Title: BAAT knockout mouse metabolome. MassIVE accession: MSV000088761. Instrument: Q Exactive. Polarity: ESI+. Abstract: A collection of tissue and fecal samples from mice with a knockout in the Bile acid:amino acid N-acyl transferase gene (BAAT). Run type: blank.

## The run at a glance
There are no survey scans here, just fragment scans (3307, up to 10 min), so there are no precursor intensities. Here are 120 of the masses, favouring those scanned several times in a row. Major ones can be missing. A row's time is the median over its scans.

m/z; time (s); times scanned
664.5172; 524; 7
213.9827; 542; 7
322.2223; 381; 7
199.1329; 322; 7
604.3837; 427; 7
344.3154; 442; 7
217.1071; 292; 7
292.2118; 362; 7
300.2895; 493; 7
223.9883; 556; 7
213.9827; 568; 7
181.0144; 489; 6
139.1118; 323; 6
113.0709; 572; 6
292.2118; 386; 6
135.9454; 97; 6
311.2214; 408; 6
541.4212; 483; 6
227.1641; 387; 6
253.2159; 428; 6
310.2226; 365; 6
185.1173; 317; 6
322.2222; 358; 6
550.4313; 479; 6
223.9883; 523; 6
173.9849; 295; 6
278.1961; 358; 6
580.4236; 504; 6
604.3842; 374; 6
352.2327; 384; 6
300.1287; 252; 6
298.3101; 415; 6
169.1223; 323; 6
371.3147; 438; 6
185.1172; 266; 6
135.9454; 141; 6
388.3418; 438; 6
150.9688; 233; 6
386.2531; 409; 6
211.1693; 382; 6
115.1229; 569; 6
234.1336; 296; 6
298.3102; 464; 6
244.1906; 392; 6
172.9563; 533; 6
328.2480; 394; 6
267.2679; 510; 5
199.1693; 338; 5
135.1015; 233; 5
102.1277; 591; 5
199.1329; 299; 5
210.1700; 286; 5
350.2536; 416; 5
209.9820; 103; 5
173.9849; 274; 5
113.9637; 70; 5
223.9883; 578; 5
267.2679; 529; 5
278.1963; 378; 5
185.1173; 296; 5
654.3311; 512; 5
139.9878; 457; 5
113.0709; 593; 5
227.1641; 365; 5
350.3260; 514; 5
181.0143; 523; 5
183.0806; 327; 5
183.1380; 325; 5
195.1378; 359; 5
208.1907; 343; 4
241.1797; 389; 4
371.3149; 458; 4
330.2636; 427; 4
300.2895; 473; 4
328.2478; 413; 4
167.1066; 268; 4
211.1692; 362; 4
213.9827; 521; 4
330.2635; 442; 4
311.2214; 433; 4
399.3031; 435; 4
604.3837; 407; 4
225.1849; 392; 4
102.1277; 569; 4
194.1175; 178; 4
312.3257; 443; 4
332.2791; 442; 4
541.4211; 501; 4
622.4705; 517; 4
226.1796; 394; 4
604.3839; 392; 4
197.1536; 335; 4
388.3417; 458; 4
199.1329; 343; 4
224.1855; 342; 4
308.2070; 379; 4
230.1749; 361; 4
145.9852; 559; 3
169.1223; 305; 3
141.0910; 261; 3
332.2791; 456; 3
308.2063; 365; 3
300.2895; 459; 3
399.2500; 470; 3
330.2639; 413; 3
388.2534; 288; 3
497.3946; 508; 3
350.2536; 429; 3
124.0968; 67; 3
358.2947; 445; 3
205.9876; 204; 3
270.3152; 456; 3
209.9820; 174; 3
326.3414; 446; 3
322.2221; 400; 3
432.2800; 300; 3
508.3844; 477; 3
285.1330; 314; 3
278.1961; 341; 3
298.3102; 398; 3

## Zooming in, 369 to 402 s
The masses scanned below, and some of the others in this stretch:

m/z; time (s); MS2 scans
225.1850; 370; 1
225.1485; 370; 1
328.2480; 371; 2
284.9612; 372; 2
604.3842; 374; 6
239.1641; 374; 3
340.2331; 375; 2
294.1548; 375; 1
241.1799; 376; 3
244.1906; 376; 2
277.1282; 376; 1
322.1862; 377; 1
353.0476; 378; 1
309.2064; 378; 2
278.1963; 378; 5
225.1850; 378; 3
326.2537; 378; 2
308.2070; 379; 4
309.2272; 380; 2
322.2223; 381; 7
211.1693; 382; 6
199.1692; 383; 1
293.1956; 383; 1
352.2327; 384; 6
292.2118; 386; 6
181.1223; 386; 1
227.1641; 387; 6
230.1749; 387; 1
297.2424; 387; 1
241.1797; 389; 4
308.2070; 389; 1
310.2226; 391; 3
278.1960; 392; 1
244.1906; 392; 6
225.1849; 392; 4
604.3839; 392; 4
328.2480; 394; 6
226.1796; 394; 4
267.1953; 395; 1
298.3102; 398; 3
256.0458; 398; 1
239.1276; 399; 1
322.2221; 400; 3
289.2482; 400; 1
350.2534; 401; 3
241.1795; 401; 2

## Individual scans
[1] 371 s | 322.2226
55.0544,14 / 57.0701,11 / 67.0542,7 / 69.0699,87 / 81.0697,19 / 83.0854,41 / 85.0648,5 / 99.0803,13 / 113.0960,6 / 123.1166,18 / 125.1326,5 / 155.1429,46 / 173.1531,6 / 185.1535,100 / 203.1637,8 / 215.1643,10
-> Ion C15H32NO6+, likely [M+NH4]+ of C15H28O6; structure open.
Candidates for C15H28O6 [M+NH4]+, with the chance of each:
24% 9-(acetyloxymethoxy)nonoxymethyl acetate, CC(=O)OCOCCCCCCCCCOCOC(C)=O
76% none of these
Peak assignments:
55.0544 C4H7+
57.0701 C4H9+
67.0542 C5H7+
69.0699 C5H9+
81.0697 C6H9+
83.0854 C6H11+
85.0648 C5H9O+
99.0803 C6H11O+
113.0960 C7H13O+
123.1166 C9H15+
125.1326 C9H17+
155.1429 C10H19O+
173.1531 C10H21O2+
185.1535 C11H21O2+
203.1637 C11H23O3+
215.1643 C12H23O3+

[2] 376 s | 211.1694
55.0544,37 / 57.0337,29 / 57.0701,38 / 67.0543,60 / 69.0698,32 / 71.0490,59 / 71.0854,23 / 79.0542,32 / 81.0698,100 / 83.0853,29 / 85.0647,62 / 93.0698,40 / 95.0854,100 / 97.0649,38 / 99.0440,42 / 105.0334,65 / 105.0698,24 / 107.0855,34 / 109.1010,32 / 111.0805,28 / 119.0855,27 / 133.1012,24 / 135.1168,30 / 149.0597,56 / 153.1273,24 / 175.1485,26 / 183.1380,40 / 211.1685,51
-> Ion C13H23O2+, likely [M+H]+ of C13H22O2; structure open.
Peak assignments:
55.0544 C4H7+
57.0337 C3H5O+
57.0701 C4H9+
67.0543 C5H7+
69.0698 C5H9+
71.0490 C4H7O+
71.0854 C5H11+
79.0542 C6H7+
81.0698 C6H9+
83.0853 C6H11+
85.0647 C5H9O+
93.0698 C7H9+
95.0854 C7H11+
97.0649 C6H9O+
99.0440 C5H7O2+
105.0698 C8H9+
107.0855 C8H11+
109.1010 C8H13+
111.0805 C7H11O+
133.1012 C10H13+
135.1168 C10H15+
153.1273 C10H17O+
175.1485 C13H19+
183.1380 C11H19O2+
211.1685 precursor

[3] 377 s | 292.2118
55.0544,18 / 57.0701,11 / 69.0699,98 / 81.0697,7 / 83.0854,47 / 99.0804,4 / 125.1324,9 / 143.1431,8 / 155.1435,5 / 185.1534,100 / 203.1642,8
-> Ion C14H30NO5+, likely [M+NH4]+ of C14H26O5; structure open. Likely class: Carboxylic acids and derivatives.
Peak assignments:
55.0544 C4H7+
57.0701 C4H9+
69.0699 C5H9+
81.0697 C6H9+
83.0854 C6H11+
99.0804 C6H11O+
125.1324 C9H17+
143.1431 C9H19O+
155.1435 C10H19O+
185.1534 C11H21O2+
203.1642 C11H23O3+

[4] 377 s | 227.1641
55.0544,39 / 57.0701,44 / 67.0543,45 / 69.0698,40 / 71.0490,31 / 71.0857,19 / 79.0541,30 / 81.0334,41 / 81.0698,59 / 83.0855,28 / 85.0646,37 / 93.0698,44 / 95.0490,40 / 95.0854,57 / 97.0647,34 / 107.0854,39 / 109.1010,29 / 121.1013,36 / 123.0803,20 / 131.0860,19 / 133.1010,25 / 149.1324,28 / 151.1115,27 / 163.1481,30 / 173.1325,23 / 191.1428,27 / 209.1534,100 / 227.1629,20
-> Ion formula C13H23O3+; adduct and structure open.
Peak assignments:
55.0544 C4H7+
57.0701 C4H9+
67.0543 C5H7+
69.0698 C5H9+
71.0490 C4H7O+
71.0857 C5H11+
79.0541 C6H7+
81.0334 C5H5O+
81.0698 C6H9+
83.0855 C6H11+
85.0646 C5H9O+
93.0698 C7H9+
95.0490 C6H7O+
95.0854 C7H11+
97.0647 C6H9O+
107.0854 C8H11+
109.1010 C8H13+
121.1013 C9H13+
123.0803 C8H11O+
131.0860 C10H11+
133.1010 C10H13+
149.1324 C11H17+
151.1115 C10H15O+
163.1481 C12H19+
173.1325 C13H17+
191.1428 C13H19O+
209.1534 C13H21O2+
227.1629 precursor

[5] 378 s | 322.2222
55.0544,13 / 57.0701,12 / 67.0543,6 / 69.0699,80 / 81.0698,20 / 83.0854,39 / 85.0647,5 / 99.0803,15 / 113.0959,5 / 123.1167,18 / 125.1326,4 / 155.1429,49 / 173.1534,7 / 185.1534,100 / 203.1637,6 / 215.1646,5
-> Ion C15H32NO6+, likely [M+NH4]+ of C15H28O6; structure open.
Candidates for C15H28O6 [M+NH4]+, with the chance of each:
16% 9-(acetyloxymethoxy)nonoxymethyl acetate, CC(=O)OCOCCCCCCCCCOCOC(C)=O
84% none of these
Peak assignments:
55.0544 C4H7+
57.0701 C4H9+
67.0543 C5H7+
69.0699 C5H9+
81.0698 C6H9+
83.0854 C6H11+
85.0647 C5H9O+
99.0803 C6H11O+
113.0959 C7H13O+
123.1167 C9H15+
125.1326 C9H17+
155.1429 C10H19O+
173.1534 C10H21O2+
185.1534 C11H21O2+
203.1637 C11H23O3+
215.1646 C12H23O3+

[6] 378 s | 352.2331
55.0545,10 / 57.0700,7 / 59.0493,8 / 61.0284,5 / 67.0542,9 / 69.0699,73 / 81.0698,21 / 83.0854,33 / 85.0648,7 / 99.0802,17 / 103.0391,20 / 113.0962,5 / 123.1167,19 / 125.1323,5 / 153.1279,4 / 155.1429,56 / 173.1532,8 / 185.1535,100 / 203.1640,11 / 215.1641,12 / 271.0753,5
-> Ion C16H34NO7+, likely [M+NH4]+ of C16H30O7; structure open.
Peak assignments:
55.0545 C4H7+
57.0700 C4H9+
59.0493 C3H7O+
61.0284 C2H5O2+
67.0542 C5H7+
69.0699 C5H9+
81.0698 C6H9+
83.0854 C6H11+
85.0648 C5H9O+
99.0802 C6H11O+
103.0391 C4H7O3+
113.0962 C7H13O+
123.1167 C9H15+
125.1323 C9H17+
153.1279 C10H17O+
155.1429 C10H19O+
173.1532 C10H21O2+
185.1535 C11H21O2+
203.1640 C11H23O3+
215.1641 C12H23O3+

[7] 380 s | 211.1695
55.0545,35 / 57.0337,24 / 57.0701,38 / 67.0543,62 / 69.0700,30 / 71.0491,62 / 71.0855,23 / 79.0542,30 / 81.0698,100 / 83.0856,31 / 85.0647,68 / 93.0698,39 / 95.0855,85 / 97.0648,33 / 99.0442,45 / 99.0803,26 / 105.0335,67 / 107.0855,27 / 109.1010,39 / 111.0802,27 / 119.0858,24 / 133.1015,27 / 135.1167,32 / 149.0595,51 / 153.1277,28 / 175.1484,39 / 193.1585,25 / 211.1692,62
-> Ion C13H23O2+, likely [M+H]+ of C13H22O2; structure open.
Peak assignments:
55.0545 C4H7+
57.0337 C3H5O+
57.0701 C4H9+
67.0543 C5H7+
69.0700 C5H9+
71.0491 C4H7O+
71.0855 C5H11+
79.0542 C6H7+
81.0698 C6H9+
83.0856 C6H11+
85.0647 C5H9O+
93.0698 C7H9+
95.0855 C7H11+
97.0648 C6H9O+
99.0442 C5H7O2+
99.0803 C6H11O+
107.0855 C8H11+
109.1010 C8H13+
111.0802 C7H11O+
133.1015 C10H13+
135.1167 C10H15+
153.1277 C10H17O+
175.1484 C13H19+
193.1585 C13H21O+
211.1692 precursor

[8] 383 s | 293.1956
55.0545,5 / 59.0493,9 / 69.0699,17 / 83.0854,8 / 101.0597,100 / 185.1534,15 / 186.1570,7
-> Ion C14H29O6+, likely [M+H]+ of C14H28O6; structure open.
Peak assignments:
55.0545 C4H7+
59.0493 C3H7O+
69.0699 C5H9+
83.0854 C6H11+
101.0597 C5H9O2+
185.1534 C11H21O2+

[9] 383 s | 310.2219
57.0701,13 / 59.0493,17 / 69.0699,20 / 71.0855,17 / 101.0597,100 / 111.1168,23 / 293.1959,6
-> Ion C14H32NO6+, likely [M+NH4]+ of C14H28O6; structure open.
Peak assignments:
57.0701 C4H9+
59.0493 C3H7O+
69.0699 C5H9+
71.0855 C5H11+
101.0597 C5H9O2+
111.1168 C8H15+
293.1959 C14H29O6+

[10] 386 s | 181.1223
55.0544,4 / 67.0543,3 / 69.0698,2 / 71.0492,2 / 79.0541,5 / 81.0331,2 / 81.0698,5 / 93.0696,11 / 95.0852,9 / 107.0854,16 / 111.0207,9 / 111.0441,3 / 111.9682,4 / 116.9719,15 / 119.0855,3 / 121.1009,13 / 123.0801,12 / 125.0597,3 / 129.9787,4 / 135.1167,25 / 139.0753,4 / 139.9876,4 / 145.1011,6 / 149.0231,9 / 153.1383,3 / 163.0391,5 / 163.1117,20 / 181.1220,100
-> Ion C11H17O2+, likely [M+H]+ of C11H16O2; structure open.
Peak assignments:
55.0544 C4H7+
67.0543 C5H7+
69.0698 C5H9+
71.0492 C4H7O+
79.0541 C6H7+
81.0331 C5H5O+
81.0698 C6H9+
93.0696 C7H9+
95.0852 C7H11+
107.0854 C8H11+
111.0441 C6H7O2+
119.0855 C9H11+
121.1009 C9H13+
123.0801 C8H11O+
125.0597 C7H9O2+
135.1167 C10H15+
139.0753 C8H11O2+
145.1011 C11H13+
163.1117 C11H15O+
181.1220 precursor

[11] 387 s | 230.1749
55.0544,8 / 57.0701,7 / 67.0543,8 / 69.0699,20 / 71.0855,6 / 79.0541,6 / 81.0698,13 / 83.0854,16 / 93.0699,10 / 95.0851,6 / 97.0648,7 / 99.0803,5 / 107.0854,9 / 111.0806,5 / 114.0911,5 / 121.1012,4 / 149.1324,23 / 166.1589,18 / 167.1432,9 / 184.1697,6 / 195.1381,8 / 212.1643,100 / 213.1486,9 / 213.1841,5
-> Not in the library, but it fragments like Dodecanedioic acid (O=C(O)CCCCCCCCCCC(=O)O) offset by -0.9840 = +HN -O. So [M+H]+ of C12H23NO3. The scaffold is a hypothesis.
Peak assignments:
55.0544 C4H7+
57.0701 C4H9+
67.0543 C5H7+
69.0699 C5H9+
71.0855 C5H11+
79.0541 C6H7+
81.0698 C6H9+
83.0854 C6H11+
93.0699 C7H9+
95.0851 C7H11+
97.0648 C6H9O+
99.0803 C6H11O+
107.0854 C8H11+
111.0806 C7H11O+
114.0911 C6H12NO+
121.1012 C9H13+
149.1324 C11H17+
166.1589 C11H20N+
167.1432 C11H19O+
184.1697 C11H22NO+
195.1381 C12H19O2+
212.1643 C12H22NO2+
213.1486 C12H21O3+

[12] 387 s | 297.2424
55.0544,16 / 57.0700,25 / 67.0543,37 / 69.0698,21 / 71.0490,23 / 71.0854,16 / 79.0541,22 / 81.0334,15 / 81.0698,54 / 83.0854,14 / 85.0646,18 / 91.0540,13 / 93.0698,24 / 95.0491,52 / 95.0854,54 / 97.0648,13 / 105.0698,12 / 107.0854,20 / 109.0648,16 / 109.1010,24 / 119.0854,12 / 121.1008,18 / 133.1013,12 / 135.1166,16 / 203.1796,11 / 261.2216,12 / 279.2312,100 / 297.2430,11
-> Ion formula C18H33O3+; adduct and structure open.
Peak assignments:
55.0544 C4H7+
57.0700 C4H9+
67.0543 C5H7+
69.0698 C5H9+
71.0490 C4H7O+
71.0854 C5H11+
79.0541 C6H7+
81.0334 C5H5O+
81.0698 C6H9+
83.0854 C6H11+
85.0646 C5H9O+
91.0540 C7H7+
93.0698 C7H9+
95.0491 C6H7O+
95.0854 C7H11+
97.0648 C6H9O+
105.0698 C8H9+
107.0854 C8H11+
109.0648 C7H9O+
109.1010 C8H13+
119.0854 C9H11+
121.1008 C9H13+
133.1013 C10H13+
135.1166 C10H15+
203.1796 C15H23+
261.2216 C18H29O+
279.2312 C18H31O2+
297.2430 precursor

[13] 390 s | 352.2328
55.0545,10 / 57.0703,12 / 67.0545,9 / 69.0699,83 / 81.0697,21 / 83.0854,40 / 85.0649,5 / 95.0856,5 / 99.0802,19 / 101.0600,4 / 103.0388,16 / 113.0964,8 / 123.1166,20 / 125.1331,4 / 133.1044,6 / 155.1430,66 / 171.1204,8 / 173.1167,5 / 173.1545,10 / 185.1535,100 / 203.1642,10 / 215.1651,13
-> Ion C16H34NO7+, likely [M+NH4]+ of C16H30O7; structure open.
Peak assignments:
55.0545 C4H7+
57.0703 C4H9+
67.0545 C5H7+
69.0699 C5H9+
81.0697 C6H9+
83.0854 C6H11+
85.0649 C5H9O+
95.0856 C7H11+
99.0802 C6H11O+
101.0600 C5H9O2+
103.0388 C4H7O3+
113.0964 C7H13O+
123.1166 C9H15+
125.1331 C9H17+
155.1430 C10H19O+
173.1167 C9H17O3+
185.1535 C11H21O2+
203.1642 C11H23O3+

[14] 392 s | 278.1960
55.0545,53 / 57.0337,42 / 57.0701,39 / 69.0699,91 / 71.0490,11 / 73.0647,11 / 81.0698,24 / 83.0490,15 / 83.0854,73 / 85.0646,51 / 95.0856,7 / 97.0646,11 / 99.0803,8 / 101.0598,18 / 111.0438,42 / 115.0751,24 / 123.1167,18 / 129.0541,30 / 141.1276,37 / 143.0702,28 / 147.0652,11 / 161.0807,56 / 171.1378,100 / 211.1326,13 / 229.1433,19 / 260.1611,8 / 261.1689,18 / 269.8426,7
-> Ion C13H28NO5+, likely [M+NH4]+ of C13H24O5; structure open.
Candidates for C13H24O5 [M+NH4]+, with the chance of each:
19% O=C(O)CCCCCC(=O)OCCCCCCO (in silico)
7% 6-(7-hydroxyheptoxy)-6-oxohexanoic acid, O=C(O)CCCCC(=O)OCCCCCCCO
74% none of these
Peak assignments:
55.0545 C4H7+
57.0337 C3H5O+
57.0701 C4H9+
69.0699 C5H9+
71.0490 C4H7O+
73.0647 C4H9O+
81.0698 C6H9+
83.0490 C5H7O+
83.0854 C6H11+
85.0646 C5H9O+
95.0856 C7H11+
97.0646 C6H9O+
99.0803 C6H11O+
101.0598 C5H9O2+
111.0438 C6H7O2+
115.0751 C6H11O2+
123.1167 C9H15+
129.0541 C6H9O3+
141.1276 C9H17O+
143.0702 C7H11O3+
147.0652 C6H11O4+
161.0807 C7H13O4+
171.1378 C10H19O2+
211.1326 C12H19O3+
229.1433 C12H21O4+
261.1689 C13H25O5+

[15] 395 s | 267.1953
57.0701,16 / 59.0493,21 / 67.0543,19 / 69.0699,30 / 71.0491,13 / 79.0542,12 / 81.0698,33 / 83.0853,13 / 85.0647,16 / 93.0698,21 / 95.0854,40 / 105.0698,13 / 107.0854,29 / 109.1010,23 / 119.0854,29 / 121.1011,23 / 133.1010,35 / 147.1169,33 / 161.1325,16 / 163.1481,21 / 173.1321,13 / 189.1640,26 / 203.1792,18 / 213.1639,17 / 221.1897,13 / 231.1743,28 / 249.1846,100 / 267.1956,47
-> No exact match. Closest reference: FA 18:2;O3 ([M+H-2H2O]+ 293.2111), shifted by -26.0157 (-C2H2). Ion formula C16H27O3+. Treat the relationship as a lead only.
Peak assignments:
57.0701 C4H9+
67.0543 C5H7+
69.0699 C5H9+
71.0491 C4H7O+
79.0542 C6H7+
81.0698 C6H9+
83.0853 C6H11+
93.0698 C7H9+
95.0854 C7H11+
105.0698 C8H9+
107.0854 C8H11+
109.1010 C8H13+
119.0854 C9H11+
121.1011 C9H13+
133.1010 C10H13+
147.1169 C11H15+
161.1325 C12H17+
173.1321 C13H17+
203.1792 C15H23+
213.1639 C16H21+
221.1897 C15H25O+
231.1743 C16H23O+
249.1846 C16H25O2+
267.1956 precursor

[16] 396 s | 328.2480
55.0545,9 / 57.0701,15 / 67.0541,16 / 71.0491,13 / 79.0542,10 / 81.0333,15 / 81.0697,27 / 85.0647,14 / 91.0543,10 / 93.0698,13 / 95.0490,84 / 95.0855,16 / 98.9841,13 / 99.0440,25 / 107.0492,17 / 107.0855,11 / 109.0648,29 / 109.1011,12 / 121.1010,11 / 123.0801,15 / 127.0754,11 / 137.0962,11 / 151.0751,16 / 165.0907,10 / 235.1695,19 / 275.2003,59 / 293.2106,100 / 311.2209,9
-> Ion formula C18H34NO4+; adduct and structure open.
Peak assignments:
55.0545 C4H7+
57.0701 C4H9+
67.0541 C5H7+
71.0491 C4H7O+
79.0542 C6H7+
81.0333 C5H5O+
81.0697 C6H9+
85.0647 C5H9O+
91.0543 C7H7+
93.0698 C7H9+
95.0490 C6H7O+
95.0855 C7H11+
99.0440 C5H7O2+
107.0492 C7H7O+
107.0855 C8H11+
109.0648 C7H9O+
109.1011 C8H13+
121.1010 C9H13+
123.0801 C8H11O+
127.0754 C7H11O2+
137.0962 C9H13O+
151.0751 C9H11O2+
165.0907 C10H13O2+
235.1695 C15H23O2+
275.2003 C18H27O2+
293.2106 C18H29O3+
311.2209 C18H31O4+

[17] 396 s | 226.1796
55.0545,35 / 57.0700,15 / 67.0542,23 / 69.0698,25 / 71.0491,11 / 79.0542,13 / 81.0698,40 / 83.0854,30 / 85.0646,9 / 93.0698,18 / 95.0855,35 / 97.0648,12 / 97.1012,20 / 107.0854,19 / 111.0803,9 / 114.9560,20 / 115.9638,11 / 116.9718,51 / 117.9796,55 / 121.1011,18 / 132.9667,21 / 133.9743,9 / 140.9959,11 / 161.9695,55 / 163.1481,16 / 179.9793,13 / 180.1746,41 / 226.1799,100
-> Best ion formula, uncertain: C13H24NO2+.
Peak assignments:
55.0545 C4H7+
57.0700 C4H9+
67.0542 C5H7+
69.0698 C5H9+
71.0491 C4H7O+
79.0542 C6H7+
81.0698 C6H9+
83.0854 C6H11+
85.0646 C5H9O+
93.0698 C7H9+
95.0855 C7H11+
97.0648 C6H9O+
97.1012 C7H13+
107.0854 C8H11+
111.0803 C7H11O+
121.1011 C9H13+
163.1481 C12H19+
180.1746 C12H22N+
226.1799 precursor

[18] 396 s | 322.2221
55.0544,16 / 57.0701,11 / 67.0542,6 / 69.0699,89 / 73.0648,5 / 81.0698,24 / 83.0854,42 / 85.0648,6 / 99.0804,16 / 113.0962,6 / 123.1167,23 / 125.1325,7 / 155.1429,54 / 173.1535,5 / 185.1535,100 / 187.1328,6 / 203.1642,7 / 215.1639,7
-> Ion C15H32NO6+, likely [M+NH4]+ of C15H28O6; structure open.
Candidates for C15H28O6 [M+NH4]+, with the chance of each:
16% 9-(acetyloxymethoxy)nonoxymethyl acetate, CC(=O)OCOCCCCCCCCCOCOC(C)=O
84% none of these
Peak assignments:
55.0544 C4H7+
57.0701 C4H9+
67.0542 C5H7+
69.0699 C5H9+
73.0648 C4H9O+
81.0698 C6H9+
83.0854 C6H11+
85.0648 C5H9O+
99.0804 C6H11O+
113.0962 C7H13O+
123.1167 C9H15+
125.1325 C9H17+
155.1429 C10H19O+
173.1535 C10H21O2+
185.1535 C11H21O2+
187.1328 C10H19O3+
203.1642 C11H23O3+
215.1639 C12H23O3+

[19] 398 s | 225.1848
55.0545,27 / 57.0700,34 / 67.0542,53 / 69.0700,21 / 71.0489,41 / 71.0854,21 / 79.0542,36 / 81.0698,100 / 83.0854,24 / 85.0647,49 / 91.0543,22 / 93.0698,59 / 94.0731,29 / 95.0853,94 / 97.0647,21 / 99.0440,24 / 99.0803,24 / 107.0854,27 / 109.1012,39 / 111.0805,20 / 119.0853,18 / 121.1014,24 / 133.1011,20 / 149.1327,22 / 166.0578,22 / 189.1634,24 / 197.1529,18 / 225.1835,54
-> Ion formula C14H25O2+; adduct and structure open.
Peak assignments:
55.0545 C4H7+
57.0700 C4H9+
67.0542 C5H7+
69.0700 C5H9+
71.0489 C4H7O+
71.0854 C5H11+
79.0542 C6H7+
81.0698 C6H9+
83.0854 C6H11+
85.0647 C5H9O+
91.0543 C7H7+
93.0698 C7H9+
95.0853 C7H11+
97.0647 C6H9O+
99.0440 C5H7O2+
99.0803 C6H11O+
107.0854 C8H11+
109.1012 C8H13+
111.0805 C7H11O+
119.0853 C9H11+
121.1014 C9H13+
149.1327 C11H17+
189.1634 C14H21+
197.1529 C12H21O2+
225.1835 precursor

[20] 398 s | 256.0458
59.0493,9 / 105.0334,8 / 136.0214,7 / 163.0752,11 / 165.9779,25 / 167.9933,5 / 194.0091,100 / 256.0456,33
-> Likely 2-[2-(1,3-benzothiazol-2-ylsulfanyl)ethoxy]ethanol, OCCOCCSc1nc2ccccc2s1 (C11H13NO2S2, [M+H]+).
Candidates for C11H13NO2S2 [M+H]+, with the chance of each:
77% 2-[2-(1,3-benzothiazol-2-ylsulfanyl)ethoxy]ethanol, OCCOCCSc1nc2ccccc2s1
23% none of these
Peak assignments:
59.0493 C3H7O+
105.0334 C7H5O+
136.0214 C7H6NS+
163.0752 C10H11O2+
165.9779 C7H4NS2+
167.9933 C7H6NS2+
194.0091 C9H8NS2+
256.0456 precursor

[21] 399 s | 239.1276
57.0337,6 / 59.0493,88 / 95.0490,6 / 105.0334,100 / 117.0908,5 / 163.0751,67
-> Ion C13H19O4+, likely [M+H]+ of C13H18O4; structure open.
Candidates for C13H18O4 [M+H]+, with the chance of each:
14% 2-[2-(2-methoxyethoxy)ethoxy]-1-phenylethanone, COCCOCCOCC(=O)c1ccccc1
9% 1-(2-hydroxypropoxy)propan-2-yl benzoate, CC(O)COCC(C)OC(=O)c1ccccc1
77% none of these
Peak assignments:
57.0337 C3H5O+
59.0493 C3H7O+
95.0490 C6H7O+
105.0334 C7H5O+
117.0908 C6H13O2+
163.0751 C10H11O2+

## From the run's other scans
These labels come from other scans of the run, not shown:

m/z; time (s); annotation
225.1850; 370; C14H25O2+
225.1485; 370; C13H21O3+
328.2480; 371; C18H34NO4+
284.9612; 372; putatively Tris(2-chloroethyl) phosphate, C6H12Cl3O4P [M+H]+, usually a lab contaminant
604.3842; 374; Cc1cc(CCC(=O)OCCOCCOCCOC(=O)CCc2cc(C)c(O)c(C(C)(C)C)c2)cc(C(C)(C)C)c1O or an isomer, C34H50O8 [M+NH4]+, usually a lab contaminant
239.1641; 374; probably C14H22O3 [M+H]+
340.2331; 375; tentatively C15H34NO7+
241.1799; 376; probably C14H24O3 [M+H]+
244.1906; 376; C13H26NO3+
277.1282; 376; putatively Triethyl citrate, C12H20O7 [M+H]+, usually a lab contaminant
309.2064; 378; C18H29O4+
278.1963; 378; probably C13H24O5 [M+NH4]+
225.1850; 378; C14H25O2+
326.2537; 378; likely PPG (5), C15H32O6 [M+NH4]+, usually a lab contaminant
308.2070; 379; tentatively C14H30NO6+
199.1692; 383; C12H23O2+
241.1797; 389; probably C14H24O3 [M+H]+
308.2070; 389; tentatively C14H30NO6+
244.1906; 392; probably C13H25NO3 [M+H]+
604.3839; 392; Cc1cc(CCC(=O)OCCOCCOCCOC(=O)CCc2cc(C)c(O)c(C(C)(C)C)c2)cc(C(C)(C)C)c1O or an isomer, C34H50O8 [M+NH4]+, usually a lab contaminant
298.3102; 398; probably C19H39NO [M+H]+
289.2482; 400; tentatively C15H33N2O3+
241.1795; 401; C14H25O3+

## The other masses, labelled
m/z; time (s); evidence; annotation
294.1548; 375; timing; probably [M+NH4]+ of the molecule that gives 277.1282 (putatively Triethyl citrate), usually a lab contaminant
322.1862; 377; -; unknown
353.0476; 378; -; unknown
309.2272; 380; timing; probably [M+H]+ of the molecule that gives 326.2537 (likely PPG (5)), usually a lab contaminant
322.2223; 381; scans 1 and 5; probably C15H28O6 [M+NH4]+
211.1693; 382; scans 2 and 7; probably C13H22O2 [M+H]+
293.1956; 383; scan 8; probably C14H28O6 [M+H]+
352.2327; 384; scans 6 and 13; probably C16H30O7 [M+NH4]+
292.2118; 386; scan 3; probably C14H26O5 [M+NH4]+
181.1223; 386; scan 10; probably C11H16O2 [M+H]+
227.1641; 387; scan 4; C13H23O3+
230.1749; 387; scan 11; probably C12H23NO3 [M+H]+
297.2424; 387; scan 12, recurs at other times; C18H33O3+ (perhaps background, or a peak's tail)
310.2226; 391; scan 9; probably C14H28O6 [M+NH4]+
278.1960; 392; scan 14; probably C13H24O5 [M+NH4]+
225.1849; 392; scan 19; C14H25O2+
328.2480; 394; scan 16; C18H34NO4+
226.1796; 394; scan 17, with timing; probably [M+H-H2O]+ of the molecule that gives 244.1906 (C13H25NO3)
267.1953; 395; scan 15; C16H27O3+
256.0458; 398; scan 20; likely 2-[2-(1,3-benzothiazol-2-ylsulfanyl)ethoxy]ethanol, C11H13NO2S2 [M+H]+, usually a lab contaminant
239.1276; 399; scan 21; probably C13H18O4 [M+H]+
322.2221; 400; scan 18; probably C15H28O6 [M+NH4]+
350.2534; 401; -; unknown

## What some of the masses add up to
- At 376 s, 2 masses probably come from one molecule, putatively Triethyl citrate (C12H20O7), usually a lab contaminant: 277.1282 [M+H]+ and 294.1548 [M+NH4]+.
- At 378 s, 2 masses probably come from one molecule, likely PPG (5) (C15H32O6), usually a lab contaminant: 326.2537 [M+NH4]+ and 309.2272 [M+H]+.
- At 392 s, 2 masses probably come from one molecule, C13H25NO3: 244.1906 [M+H]+ and 226.1796 [M+H-H2O]+.